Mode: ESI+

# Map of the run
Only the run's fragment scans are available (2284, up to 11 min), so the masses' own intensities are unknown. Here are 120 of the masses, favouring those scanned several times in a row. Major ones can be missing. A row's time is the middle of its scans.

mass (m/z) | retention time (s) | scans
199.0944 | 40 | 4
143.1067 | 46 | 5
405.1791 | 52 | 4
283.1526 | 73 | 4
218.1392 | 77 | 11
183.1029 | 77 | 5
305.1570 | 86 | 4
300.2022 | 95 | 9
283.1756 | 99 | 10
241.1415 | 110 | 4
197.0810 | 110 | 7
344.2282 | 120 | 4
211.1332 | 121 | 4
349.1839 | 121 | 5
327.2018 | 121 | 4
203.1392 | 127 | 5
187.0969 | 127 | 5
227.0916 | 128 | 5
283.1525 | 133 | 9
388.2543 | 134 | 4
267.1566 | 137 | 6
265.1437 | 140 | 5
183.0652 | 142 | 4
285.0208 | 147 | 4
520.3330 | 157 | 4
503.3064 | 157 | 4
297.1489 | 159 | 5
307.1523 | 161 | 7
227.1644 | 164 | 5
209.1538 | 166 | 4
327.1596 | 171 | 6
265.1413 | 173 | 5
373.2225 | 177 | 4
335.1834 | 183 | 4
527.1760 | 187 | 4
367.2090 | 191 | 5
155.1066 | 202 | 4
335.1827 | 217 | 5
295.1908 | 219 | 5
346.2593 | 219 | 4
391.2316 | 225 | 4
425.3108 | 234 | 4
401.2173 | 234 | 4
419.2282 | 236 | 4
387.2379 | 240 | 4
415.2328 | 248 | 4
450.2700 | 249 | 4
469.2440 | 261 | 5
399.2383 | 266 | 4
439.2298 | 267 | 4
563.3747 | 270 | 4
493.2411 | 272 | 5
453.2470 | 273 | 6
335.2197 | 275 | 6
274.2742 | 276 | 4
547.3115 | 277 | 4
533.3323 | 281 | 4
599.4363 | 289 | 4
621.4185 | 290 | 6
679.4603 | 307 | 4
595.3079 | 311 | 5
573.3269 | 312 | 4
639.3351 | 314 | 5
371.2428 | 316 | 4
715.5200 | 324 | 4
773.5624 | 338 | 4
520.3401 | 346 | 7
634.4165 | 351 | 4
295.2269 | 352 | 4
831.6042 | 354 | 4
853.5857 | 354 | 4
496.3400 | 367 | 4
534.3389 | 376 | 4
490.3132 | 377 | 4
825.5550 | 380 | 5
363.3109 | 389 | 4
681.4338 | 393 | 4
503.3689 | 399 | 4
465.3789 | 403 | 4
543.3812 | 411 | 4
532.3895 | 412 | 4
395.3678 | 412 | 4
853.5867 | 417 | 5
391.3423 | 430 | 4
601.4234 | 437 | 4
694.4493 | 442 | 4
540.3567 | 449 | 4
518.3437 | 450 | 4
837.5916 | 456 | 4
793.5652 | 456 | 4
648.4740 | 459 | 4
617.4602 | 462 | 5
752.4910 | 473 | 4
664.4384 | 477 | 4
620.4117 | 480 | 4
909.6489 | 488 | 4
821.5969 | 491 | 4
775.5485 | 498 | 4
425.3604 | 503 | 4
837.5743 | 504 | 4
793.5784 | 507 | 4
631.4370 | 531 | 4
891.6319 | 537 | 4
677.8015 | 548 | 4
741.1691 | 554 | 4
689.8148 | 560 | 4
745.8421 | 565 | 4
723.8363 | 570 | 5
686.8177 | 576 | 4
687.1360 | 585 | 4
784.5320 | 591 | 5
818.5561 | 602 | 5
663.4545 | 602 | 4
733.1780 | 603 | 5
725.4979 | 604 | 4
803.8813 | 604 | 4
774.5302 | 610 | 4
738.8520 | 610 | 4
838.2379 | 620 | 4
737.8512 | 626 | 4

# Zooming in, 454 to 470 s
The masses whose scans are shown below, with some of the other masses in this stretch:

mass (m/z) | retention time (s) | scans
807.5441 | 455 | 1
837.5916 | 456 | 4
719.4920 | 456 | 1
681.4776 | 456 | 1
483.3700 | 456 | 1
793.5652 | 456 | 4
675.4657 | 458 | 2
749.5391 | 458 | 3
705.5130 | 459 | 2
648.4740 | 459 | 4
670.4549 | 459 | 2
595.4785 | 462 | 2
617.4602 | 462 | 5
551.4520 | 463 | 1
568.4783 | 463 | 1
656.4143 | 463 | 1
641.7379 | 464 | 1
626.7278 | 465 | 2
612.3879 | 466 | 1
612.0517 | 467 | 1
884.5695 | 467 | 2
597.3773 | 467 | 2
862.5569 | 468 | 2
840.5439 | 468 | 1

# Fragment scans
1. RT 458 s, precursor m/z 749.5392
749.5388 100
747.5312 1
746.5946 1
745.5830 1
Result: Tentative composition C38H78NaO12+. This ion alone may not settle the call.

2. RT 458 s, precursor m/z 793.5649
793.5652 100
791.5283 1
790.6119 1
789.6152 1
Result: Tentative composition C40H82NaO13+. This ion alone may not settle the call.

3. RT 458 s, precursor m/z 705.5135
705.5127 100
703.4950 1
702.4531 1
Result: Tentative composition C36H74NaO11+. This ion alone may not settle the call.

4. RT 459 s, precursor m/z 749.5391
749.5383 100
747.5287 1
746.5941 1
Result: Tentative composition C38H78NaO12+. This ion alone may not settle the call.

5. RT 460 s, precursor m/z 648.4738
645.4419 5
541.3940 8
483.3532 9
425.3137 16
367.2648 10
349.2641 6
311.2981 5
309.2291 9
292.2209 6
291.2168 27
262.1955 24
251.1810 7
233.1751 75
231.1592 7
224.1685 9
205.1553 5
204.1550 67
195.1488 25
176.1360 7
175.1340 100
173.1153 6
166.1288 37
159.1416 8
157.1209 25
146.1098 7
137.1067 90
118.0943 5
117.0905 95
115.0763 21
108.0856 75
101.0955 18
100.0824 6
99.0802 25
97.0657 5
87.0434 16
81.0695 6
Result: Fragments with one fitting formula: 137.1067 C8H13N2+, 99.0802 C6H11O+, 87.0434 C4H7O2+, 81.0695 C6H9+. Formula: undetermined. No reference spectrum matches.

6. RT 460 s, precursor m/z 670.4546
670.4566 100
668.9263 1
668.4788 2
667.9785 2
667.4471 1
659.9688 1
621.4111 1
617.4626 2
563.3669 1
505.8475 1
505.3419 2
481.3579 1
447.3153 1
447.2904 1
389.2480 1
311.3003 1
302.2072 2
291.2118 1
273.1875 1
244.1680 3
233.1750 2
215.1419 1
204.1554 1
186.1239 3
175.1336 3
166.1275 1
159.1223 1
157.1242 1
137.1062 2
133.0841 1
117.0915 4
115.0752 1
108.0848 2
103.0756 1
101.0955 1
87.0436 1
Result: Fragments with one fitting formula: 137.1062 C8H13N2+, 117.0915 C6H13O2+, 115.0752 C6H11O2+, 103.0756 C5H11O2+, 87.0436 C4H7O2+. Formula: undetermined. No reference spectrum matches.

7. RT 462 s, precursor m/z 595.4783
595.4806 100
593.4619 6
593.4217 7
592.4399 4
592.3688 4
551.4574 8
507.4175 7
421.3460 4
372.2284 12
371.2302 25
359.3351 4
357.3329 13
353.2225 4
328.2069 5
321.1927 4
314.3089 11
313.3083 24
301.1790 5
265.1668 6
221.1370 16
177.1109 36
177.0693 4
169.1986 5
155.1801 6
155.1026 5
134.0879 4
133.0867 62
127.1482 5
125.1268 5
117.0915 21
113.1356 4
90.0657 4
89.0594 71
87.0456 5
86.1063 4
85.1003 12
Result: Fragments with one fitting formula: 127.1482 C9H19+, 89.0594 C4H9O2+, 85.1003 C6H13+. Often a marker: 89.0594 (polyethylene glycol unit); isomers are possible. Formula: undetermined. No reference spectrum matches.

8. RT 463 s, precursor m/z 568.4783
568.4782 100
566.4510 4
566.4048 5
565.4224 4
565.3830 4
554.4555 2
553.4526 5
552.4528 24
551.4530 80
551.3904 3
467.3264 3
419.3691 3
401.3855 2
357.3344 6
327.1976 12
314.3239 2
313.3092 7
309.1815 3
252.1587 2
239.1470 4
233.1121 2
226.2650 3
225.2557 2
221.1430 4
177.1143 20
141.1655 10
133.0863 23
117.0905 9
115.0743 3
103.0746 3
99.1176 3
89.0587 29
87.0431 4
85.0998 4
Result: Tentative composition C30H66NO8+. This ion alone may not settle the call.

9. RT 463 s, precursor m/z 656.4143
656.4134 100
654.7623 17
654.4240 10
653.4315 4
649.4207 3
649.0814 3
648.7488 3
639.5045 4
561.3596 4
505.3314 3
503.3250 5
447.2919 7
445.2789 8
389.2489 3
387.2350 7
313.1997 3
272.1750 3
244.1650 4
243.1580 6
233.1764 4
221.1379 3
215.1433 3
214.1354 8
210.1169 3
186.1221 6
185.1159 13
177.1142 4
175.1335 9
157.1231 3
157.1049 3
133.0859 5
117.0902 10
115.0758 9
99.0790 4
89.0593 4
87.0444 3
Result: Fragments with one fitting formula: 133.0859 C6H13O3+, 115.0758 C6H11O2+, 89.0593 C4H9O2+, 87.0444 C4H7O2+. Often a marker: 133.0859 (polyethylene glycol unit), 89.0593 (polyethylene glycol unit); isomers are possible. Formula: undetermined. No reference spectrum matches.

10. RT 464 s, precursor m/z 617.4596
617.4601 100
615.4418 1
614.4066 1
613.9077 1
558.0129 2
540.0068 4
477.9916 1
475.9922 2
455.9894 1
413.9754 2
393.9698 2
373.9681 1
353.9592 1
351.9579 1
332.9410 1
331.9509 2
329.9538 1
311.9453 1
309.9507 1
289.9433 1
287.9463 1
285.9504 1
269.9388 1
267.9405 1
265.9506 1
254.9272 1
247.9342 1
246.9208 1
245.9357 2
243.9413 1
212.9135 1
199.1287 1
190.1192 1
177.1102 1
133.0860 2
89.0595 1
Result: The ion is C32H66NaO9+. This ion alone may not settle the call.

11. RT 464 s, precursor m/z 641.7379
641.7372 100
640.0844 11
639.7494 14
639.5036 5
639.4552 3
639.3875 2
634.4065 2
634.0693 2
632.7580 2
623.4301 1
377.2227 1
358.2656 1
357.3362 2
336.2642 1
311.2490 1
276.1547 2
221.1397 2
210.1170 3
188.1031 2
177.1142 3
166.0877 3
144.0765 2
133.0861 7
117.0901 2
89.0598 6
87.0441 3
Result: Fragments with one fitting formula: 144.0765 C5H10N3O2+, 133.0861 C6H13O3+, 89.0598 C4H9O2+, 87.0441 C4H7O2+. Often a marker: 133.0861 (polyethylene glycol unit), 89.0598 (polyethylene glycol unit); isomers are possible. Formula: undetermined. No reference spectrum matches.

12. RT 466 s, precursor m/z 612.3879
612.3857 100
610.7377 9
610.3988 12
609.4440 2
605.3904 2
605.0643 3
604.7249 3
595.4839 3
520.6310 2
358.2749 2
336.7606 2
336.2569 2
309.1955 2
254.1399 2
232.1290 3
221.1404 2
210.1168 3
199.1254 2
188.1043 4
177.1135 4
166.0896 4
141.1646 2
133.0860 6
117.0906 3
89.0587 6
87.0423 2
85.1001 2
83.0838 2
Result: Fragments with one fitting formula: 133.0860 C6H13O3+, 117.0906 C6H13O2+, 89.0587 C4H9O2+. Often a marker: 133.0860 (polyethylene glycol unit), 89.0587 (polyethylene glycol unit); isomers are possible. Formula: undetermined. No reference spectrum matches.

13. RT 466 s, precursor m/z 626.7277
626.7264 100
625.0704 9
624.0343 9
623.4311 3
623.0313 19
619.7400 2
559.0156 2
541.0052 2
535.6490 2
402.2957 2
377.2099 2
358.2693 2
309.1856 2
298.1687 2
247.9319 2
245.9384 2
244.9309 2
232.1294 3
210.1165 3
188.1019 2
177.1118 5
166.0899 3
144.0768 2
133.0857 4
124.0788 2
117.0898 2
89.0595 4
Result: Fragments with one fitting formula: 133.0857 C6H13O3+, 89.0595 C4H9O2+. Often a marker: 133.0857 (polyethylene glycol unit), 89.0595 (polyethylene glycol unit); isomers are possible. Formula: undetermined. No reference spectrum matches.

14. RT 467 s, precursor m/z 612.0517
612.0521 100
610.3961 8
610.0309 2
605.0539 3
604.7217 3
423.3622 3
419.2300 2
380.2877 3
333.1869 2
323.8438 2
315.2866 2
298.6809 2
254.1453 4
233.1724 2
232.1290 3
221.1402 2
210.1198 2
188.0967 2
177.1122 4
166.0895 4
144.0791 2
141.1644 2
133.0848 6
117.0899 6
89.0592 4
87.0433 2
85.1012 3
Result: Fragments with one fitting formula: 89.0592 C4H9O2+, 87.0433 C4H7O2+, 85.1012 C6H13+. Often a marker: 89.0592 (polyethylene glycol unit); isomers are possible. Formula: undetermined. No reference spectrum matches.

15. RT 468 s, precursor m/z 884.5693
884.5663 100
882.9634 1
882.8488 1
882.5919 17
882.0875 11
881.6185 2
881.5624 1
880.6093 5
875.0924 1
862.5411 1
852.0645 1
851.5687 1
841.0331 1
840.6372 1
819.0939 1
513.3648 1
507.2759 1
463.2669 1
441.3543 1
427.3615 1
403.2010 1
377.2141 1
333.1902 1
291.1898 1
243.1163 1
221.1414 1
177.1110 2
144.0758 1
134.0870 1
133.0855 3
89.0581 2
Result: Fragments with one fitting formula: 144.0758 C5H10N3O2+, 133.0855 C6H13O3+. Often a marker: 133.0855 (polyethylene glycol unit); isomers are possible. Formula: undetermined. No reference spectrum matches.

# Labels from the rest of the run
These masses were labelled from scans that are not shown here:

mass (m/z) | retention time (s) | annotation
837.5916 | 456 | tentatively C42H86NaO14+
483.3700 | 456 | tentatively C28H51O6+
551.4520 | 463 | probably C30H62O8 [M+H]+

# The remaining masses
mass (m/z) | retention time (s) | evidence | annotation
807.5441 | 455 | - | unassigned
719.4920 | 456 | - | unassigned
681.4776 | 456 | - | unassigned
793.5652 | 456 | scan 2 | tentatively C40H82NaO13+
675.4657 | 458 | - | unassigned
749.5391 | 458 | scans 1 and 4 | tentatively C38H78NaO12+
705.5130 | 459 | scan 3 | tentatively C36H74NaO11+
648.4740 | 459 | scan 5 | unassigned
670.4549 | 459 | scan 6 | unassigned
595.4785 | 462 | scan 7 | unassigned
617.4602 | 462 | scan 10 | probably C32H66NaO9+
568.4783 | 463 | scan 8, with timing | probably [M+NH4]+ of the molecule that gives 551.4520 (C30H62O8)
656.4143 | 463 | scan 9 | unassigned
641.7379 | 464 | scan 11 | unassigned
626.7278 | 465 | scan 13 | unassigned
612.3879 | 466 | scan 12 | unassigned
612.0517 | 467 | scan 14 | unassigned
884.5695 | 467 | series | probably an ethoxylated polymer, one of a series 44.026 Da apart in neutral mass
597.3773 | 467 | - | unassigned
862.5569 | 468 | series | probably an ethoxylated polymer, one of a series 44.026 Da apart in neutral mass
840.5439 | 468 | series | probably an ethoxylated polymer, one of a series 44.026 Da apart in neutral mass

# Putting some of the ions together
- At 463 s, 2 masses probably come from one molecule, C30H62O8: 551.4520 [M+H]+ and 568.4783 [M+NH4]+.